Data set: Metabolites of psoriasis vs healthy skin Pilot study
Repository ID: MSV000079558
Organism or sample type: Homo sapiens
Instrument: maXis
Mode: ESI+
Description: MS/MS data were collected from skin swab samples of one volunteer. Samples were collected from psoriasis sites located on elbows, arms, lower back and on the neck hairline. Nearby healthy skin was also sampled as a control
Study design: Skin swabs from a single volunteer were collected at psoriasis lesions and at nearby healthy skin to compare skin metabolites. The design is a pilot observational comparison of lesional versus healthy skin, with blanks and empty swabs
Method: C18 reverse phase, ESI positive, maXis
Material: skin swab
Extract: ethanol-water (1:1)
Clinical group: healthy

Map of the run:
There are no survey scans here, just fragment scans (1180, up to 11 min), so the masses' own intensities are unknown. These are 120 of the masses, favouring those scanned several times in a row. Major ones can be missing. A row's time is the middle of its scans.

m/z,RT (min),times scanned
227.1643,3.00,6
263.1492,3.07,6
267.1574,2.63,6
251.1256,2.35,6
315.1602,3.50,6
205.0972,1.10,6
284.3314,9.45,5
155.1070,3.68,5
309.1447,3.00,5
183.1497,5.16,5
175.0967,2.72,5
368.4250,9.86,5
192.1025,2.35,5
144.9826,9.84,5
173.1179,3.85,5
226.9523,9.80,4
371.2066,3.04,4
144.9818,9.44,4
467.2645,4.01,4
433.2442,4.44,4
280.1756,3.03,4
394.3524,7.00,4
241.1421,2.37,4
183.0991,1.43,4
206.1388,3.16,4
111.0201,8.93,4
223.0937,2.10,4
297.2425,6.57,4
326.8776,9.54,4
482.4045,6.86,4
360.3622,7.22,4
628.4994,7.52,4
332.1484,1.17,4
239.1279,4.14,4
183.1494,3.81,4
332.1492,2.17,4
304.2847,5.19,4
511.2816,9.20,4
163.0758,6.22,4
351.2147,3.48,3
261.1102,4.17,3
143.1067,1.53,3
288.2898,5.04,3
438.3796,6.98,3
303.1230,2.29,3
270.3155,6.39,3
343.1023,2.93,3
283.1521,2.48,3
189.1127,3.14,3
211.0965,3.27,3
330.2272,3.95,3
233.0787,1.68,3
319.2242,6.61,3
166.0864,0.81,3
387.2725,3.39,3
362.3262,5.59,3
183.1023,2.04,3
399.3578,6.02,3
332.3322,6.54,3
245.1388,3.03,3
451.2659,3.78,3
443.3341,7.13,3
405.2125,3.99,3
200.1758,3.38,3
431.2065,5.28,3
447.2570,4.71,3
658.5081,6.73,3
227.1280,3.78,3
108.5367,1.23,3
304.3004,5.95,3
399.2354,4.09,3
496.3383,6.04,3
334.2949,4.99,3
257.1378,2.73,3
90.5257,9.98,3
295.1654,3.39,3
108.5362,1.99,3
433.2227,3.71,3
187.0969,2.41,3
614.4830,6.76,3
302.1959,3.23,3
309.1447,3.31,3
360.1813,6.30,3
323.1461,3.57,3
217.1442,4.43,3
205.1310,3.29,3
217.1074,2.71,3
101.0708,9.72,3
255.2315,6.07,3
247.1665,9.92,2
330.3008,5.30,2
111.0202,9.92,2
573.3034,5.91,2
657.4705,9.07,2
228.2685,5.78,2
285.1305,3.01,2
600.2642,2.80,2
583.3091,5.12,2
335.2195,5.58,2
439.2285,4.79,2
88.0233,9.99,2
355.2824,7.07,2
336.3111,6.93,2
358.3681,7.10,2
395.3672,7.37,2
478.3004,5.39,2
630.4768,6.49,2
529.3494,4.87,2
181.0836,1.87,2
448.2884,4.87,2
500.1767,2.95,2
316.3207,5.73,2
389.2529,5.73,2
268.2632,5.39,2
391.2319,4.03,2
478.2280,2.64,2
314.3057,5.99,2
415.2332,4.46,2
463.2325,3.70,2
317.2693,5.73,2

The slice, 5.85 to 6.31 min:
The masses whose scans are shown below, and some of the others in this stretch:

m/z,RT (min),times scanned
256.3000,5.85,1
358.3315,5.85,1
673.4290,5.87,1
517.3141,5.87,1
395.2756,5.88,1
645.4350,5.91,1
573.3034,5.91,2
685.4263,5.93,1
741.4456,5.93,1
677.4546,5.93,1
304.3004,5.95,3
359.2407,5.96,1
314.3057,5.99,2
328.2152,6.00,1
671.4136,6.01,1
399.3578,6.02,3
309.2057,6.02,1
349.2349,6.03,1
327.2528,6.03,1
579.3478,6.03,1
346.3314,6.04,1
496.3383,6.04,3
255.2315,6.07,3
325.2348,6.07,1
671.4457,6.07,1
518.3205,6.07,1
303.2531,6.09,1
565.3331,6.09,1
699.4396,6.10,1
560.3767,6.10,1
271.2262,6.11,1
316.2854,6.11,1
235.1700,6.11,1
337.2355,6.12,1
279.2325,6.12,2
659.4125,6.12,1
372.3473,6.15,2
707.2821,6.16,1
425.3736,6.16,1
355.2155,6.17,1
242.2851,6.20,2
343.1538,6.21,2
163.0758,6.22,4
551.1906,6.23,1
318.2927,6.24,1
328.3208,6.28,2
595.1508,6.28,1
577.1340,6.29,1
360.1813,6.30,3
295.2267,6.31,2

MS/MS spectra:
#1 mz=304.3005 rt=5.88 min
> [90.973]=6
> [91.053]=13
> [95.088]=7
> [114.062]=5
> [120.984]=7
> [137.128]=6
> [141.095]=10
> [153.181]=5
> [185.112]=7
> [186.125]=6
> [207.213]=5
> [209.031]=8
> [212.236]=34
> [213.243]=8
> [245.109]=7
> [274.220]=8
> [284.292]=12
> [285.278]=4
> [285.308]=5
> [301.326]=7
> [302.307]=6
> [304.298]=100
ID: Composition C21H38N+; not identified further.

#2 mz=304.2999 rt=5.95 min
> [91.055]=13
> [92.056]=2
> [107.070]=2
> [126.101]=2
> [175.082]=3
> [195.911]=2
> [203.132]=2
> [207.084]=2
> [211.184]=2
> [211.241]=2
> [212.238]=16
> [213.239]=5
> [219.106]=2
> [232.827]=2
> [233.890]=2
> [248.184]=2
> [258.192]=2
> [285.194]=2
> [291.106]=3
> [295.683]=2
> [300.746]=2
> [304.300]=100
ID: Tentatively Benzododecinium, CCCCCCCCCCCC[N+](C)(C)Cc1ccccc1 or a related isomer (C21H38N, [M]+).

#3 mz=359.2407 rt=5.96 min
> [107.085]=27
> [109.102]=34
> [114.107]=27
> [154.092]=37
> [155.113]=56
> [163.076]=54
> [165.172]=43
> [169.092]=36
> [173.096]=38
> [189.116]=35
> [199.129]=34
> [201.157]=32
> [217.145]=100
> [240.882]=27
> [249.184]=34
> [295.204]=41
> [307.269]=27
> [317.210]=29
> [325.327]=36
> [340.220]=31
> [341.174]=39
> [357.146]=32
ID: Low-mass fragments fit 107.085 C8H11+.

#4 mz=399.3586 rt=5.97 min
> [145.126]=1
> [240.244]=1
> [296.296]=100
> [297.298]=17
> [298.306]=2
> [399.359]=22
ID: Tentative composition C23H47N2O3+. A better scan would help confirm this.

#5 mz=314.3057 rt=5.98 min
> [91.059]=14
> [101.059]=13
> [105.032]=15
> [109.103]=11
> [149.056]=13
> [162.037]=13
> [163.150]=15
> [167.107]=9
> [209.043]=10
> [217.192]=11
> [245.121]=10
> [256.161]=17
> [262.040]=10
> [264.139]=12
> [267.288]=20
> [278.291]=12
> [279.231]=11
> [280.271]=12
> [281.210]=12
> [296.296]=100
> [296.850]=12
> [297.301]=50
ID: Composition C19H40NO2+; not identified further.

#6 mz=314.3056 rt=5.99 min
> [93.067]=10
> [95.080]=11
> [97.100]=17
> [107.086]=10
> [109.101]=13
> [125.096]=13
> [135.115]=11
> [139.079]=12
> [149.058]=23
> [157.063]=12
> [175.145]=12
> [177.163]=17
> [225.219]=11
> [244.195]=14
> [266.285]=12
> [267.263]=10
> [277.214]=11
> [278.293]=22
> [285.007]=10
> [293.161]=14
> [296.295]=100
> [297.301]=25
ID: C19H40NO2+; most likely C19H39NO2 as [M+H]+. No structure assigned.

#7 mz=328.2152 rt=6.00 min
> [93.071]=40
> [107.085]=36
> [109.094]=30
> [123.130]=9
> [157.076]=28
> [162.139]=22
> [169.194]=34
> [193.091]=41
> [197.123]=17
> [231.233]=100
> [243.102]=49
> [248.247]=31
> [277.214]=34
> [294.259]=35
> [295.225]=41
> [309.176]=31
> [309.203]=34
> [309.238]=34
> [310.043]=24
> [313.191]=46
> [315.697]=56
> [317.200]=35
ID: Low-mass fragments fit 107.085 C8H11+.

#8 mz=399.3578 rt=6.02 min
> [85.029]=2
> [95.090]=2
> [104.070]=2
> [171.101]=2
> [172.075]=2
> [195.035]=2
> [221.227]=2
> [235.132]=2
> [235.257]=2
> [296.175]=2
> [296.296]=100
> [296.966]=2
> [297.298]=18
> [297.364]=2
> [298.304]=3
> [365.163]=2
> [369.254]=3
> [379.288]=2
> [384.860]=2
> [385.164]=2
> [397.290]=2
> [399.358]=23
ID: [M+H]+ of C23H46N2O3; probably pendecamaine, CCCCCCCCCCCCCCCC(=O)NCCC[N+](C)(C)CC(=O)[O-] or a near isomer. Class: Carboxylic acids and derivatives.
Peak assignments: 399.358: C23H47N2O3+ (precursor) | 296.296: C19H38NO+ (C4H9NO2 lost)

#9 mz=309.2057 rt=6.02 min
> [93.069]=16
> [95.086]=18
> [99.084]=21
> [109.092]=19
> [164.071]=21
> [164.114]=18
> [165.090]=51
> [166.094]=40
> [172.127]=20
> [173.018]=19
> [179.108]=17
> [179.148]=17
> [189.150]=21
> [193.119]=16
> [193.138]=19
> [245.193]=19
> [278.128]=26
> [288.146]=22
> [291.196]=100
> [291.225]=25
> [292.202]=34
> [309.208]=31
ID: Tentative composition C18H29O4+. Much of the strong signal is not assigned to this ion.

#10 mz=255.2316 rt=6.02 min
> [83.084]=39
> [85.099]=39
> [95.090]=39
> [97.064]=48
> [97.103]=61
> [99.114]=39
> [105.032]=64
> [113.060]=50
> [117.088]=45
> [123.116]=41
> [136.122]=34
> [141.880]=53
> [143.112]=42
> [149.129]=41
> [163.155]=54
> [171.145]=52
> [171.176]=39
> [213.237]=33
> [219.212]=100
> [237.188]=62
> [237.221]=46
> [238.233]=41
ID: Tentative composition C16H31O2+. Much of the strong signal is not assigned to this ion.

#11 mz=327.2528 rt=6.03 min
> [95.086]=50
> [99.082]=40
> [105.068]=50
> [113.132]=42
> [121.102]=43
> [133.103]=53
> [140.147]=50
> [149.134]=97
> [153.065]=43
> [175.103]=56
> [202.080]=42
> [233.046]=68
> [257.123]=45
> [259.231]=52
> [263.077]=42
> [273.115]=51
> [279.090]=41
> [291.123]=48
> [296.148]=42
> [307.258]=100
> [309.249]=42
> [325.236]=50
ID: Low-mass fragments fit 113.132 C8H17+.

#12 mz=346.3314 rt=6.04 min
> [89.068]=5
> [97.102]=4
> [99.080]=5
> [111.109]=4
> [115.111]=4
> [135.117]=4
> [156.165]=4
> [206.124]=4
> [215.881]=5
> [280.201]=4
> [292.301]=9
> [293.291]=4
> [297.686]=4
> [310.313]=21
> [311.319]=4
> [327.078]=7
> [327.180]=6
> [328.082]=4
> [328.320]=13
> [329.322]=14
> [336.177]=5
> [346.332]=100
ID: Tentative composition C20H44NO3+.

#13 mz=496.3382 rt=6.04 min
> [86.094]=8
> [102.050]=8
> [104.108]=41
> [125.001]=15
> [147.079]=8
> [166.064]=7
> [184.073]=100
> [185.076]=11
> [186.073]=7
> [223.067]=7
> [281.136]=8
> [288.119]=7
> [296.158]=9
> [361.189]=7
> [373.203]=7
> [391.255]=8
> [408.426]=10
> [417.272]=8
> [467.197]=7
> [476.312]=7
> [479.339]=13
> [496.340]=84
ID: Lipid: LPC 16:0 (C24H50NO7P, [M+H]+). Branching and the place of the chain on the backbone are not determined.
Peak assignments: 496.340: C24H51NO7P+ (precursor) | 184.073: C5H15NO4P+ | 166.064: C5H13NO3P+

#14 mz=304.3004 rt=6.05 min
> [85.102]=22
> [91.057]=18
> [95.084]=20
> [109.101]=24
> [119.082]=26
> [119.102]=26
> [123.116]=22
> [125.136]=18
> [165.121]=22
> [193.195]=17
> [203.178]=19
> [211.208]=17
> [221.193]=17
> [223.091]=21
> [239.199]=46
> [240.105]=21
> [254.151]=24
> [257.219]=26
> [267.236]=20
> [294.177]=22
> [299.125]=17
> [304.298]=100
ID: Low-mass fragments fit 123.116 C9H15+, 109.101 C8H13+.

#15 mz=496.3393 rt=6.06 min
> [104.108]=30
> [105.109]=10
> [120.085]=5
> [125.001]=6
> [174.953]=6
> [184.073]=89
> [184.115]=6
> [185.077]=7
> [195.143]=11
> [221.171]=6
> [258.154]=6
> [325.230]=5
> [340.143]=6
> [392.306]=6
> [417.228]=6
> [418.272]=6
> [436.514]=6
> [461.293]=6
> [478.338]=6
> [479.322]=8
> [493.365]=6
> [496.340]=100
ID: Level 3: LPC 16:0 | C24H50NO7P | [M+H]+. The spectrum gives chain length, not branching or attachment site.
Peak assignments: 496.340: C24H51NO7P+ (precursor) | 418.272: C21H41NO5P+ | 184.073: C5H15NO4P+ | 104.108: C5H14NO+

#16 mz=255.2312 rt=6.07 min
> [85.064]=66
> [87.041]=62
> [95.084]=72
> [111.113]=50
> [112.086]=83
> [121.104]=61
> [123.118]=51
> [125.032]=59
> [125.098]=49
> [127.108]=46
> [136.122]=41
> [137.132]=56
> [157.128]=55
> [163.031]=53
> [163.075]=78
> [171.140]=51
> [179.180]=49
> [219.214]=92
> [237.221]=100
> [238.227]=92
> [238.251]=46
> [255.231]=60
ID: Tentative composition C16H31O2+. Much of the strong signal is not assigned to this ion.

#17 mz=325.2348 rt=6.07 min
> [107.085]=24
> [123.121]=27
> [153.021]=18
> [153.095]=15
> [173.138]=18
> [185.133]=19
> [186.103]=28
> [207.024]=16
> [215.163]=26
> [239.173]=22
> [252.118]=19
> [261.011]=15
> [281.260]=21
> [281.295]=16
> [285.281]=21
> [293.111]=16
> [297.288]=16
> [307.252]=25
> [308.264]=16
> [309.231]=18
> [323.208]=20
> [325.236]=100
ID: Tentative composition C17H34NaO4+. This ion alone may not settle the call. Much of the strong signal is not assigned to this ion.

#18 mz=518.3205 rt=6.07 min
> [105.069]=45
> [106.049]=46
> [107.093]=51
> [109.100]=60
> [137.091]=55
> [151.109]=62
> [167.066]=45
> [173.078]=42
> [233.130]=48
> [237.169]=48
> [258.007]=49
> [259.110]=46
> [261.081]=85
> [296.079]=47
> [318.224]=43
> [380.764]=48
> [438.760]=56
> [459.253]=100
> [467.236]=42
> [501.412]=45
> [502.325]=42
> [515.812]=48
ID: Elutes with scan 13, and together they fit one molecule, C24H50NO7P, as [M+H]+ there and [M+Na]+ here. So this ion is probably C24H50NNaO7P+.

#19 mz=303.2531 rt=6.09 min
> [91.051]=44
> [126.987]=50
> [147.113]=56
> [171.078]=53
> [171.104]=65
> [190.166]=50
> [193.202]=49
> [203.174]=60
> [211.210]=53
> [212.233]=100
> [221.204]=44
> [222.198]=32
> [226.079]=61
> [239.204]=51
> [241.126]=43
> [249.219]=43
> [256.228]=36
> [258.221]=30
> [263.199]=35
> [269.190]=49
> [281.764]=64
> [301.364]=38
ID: Composition C17H35O4+; not identified further. A better scan would help confirm this. Much of the strong signal is not assigned to this ion.

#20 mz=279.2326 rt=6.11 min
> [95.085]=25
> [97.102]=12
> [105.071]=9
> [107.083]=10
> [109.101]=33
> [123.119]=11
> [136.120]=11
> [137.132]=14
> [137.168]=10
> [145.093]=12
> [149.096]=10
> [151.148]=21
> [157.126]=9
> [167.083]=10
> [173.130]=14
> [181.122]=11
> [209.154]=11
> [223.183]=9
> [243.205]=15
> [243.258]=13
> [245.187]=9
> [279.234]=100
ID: Ranked ion formulas (unconfirmed): C18H31O2+ 0.67. Assuming C18H31O2+: peaks explained: 209.154 C13H21O2+, 181.122 C11H17O2+, 151.148 C11H19+, 149.096 C10H13O+, 137.132 C10H17+, 109.101 C8H13+, 105.071 C8H9+, 95.085 C7H11+.

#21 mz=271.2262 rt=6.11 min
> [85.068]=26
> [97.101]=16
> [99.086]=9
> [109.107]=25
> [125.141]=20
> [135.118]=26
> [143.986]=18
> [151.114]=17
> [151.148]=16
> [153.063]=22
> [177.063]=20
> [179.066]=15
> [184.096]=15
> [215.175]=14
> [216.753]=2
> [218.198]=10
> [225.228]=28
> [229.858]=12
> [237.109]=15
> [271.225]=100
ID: Tentative composition C16H31O3+. A better scan would help confirm this. Much of the strong signal is not assigned to this ion.

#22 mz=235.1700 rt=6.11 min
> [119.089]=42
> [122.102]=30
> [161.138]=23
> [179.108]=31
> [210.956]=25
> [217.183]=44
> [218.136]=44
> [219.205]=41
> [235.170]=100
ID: Tentative composition C15H23O2+. A better scan would help confirm this. Much of the strong signal is not assigned to this ion.

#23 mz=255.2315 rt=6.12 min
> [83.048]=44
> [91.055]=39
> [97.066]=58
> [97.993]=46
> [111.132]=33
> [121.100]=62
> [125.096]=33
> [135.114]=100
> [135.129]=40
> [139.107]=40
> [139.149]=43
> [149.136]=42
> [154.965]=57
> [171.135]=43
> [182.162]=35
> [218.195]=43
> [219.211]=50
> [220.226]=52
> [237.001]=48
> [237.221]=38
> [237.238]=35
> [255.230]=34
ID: Tentative composition C16H31O2+. Much of the strong signal is not assigned to this ion.

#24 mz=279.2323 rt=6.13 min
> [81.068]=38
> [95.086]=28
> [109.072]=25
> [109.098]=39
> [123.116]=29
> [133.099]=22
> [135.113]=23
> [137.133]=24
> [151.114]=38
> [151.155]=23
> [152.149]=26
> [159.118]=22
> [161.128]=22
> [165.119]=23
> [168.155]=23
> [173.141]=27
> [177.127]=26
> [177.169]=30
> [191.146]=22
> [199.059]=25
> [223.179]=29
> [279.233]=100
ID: Tentative composition C18H31O2+. Much of the strong signal is not assigned to this ion.

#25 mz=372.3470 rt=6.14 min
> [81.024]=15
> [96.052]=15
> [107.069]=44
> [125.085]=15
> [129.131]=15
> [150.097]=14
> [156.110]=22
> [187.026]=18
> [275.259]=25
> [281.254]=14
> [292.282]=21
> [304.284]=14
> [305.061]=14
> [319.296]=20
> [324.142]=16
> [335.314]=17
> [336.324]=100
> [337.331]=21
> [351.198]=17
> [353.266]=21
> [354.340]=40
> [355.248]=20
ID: Tentative composition C22H46NO3+.

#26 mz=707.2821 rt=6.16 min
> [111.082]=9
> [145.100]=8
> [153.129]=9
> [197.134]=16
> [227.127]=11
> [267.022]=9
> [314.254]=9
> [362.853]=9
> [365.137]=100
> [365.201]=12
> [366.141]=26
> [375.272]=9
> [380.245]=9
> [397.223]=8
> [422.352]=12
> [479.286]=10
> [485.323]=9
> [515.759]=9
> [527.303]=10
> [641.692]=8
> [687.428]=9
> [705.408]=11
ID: Tentative composition C40H44NaO10+. This ion alone may not settle the call.
Peak assignments: 397.223: C21H33O7+

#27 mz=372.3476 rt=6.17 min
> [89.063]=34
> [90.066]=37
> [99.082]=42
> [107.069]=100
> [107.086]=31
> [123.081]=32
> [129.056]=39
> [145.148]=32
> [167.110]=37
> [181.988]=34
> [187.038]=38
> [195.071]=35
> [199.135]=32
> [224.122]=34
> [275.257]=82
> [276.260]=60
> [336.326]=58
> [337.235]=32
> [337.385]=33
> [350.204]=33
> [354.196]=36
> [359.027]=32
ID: Tentative composition C22H46NO3+. Much of the strong signal is not assigned to this ion.

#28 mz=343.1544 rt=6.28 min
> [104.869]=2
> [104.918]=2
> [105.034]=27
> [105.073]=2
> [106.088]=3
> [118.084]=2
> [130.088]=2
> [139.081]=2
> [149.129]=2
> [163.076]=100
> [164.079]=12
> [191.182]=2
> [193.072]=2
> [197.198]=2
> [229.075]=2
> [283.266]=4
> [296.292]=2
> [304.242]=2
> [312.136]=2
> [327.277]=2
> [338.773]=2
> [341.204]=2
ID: Tentatively Di(propylene glycol) dibenzoate, CC(COCC(C)OC(=O)c1ccccc1)OC(=O)c1ccccc1 or a related isomer (C20H22O5, [M+H]+). A better scan would help confirm this.
Possible structures for C20H22O5 [M+H]+ (probability): Di(propylene glycol) dibenzoate, CC(COCC(C)OC(=O)c1ccccc1)OC(=O)c1ccccc1, p=39% | 2-(2-benzoyloxypropoxy)propyl benzoate, CC(COC(=O)c1ccccc1)OCC(C)OC(=O)c1ccccc1, p=6% | 3-(3-benzoyloxypropoxy)propyl benzoate, O=C(OCCCOCCCOC(=O)c1ccccc1)c1ccccc1, p=5% | not listed, p=50%
Peak assignments: 163.076: C10H11O2+ (C10H12O3 lost) | 105.034: C7H5O+

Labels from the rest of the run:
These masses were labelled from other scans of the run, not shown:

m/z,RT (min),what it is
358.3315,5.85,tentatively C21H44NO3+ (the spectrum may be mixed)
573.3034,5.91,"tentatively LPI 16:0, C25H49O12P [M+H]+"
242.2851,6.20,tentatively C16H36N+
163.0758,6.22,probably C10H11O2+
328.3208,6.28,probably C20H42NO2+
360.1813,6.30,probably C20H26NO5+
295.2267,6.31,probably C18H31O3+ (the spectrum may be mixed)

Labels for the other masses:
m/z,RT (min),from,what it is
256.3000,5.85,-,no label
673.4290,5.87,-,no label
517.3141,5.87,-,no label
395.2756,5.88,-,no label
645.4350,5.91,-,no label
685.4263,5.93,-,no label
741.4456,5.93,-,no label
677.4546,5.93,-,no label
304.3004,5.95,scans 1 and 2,"tentatively Benzododecinium or an isomer, C21H38N [M]+, usually a lab contaminant"
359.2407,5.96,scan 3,no label
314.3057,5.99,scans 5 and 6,probably C19H39NO2 [M+H]+
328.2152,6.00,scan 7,no label
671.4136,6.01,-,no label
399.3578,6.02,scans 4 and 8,"likely pendecamaine or an isomer, C23H46N2O3 [M+H]+, usually a lab contaminant"
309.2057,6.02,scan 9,tentatively C18H29O4+ (the spectrum may be mixed)
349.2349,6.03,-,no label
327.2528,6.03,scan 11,no label
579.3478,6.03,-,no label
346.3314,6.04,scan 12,tentatively C20H44NO3+
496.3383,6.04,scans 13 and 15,"LPC 16:0, C24H50NO7P [M+H]+"
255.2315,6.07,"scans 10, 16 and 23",tentatively C16H31O2+ (the spectrum may be mixed)
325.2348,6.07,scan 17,tentatively C17H34NaO4+ (the spectrum may be mixed)
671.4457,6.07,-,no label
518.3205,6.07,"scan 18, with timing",probably [M+Na]+ of the molecule that gives 496.3383 (LPC 16:0)
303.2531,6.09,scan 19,probably C17H35O4+ (the spectrum may be mixed)
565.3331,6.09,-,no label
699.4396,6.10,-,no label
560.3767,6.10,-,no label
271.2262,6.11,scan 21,tentatively C16H31O3+ (the spectrum may be mixed)
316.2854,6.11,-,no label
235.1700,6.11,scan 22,tentatively C15H23O2+ (the spectrum may be mixed)
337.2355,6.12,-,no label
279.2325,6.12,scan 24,tentatively C18H31O2+ (the spectrum may be mixed)
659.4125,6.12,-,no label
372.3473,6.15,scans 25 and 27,tentatively C22H46NO3+
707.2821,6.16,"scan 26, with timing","probably [2M+Na]+ of the molecule that gives 343.1538 (tentatively Di(propylene glycol) dibenzoate or an isomer), usually a lab contaminant"
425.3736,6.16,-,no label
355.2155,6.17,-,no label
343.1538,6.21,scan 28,"tentatively Di(propylene glycol) dibenzoate or an isomer, C20H22O5 [M+H]+, usually a lab contaminant"
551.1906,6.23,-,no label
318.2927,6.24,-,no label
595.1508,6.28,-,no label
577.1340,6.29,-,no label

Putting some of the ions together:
- At 6.04 min, 2 masses probably come from one molecule, LPC 16:0 (C24H50NO7P): 496.3383 [M+H]+ and 518.3205 [M+Na]+.
- At 6.21 min, 2 masses probably come from one molecule, tentatively Di(propylene glycol) dibenzoate or an isomer (C20H22O5), usually a lab contaminant: 343.1538 [M+H]+ and 707.2821 [2M+Na]+.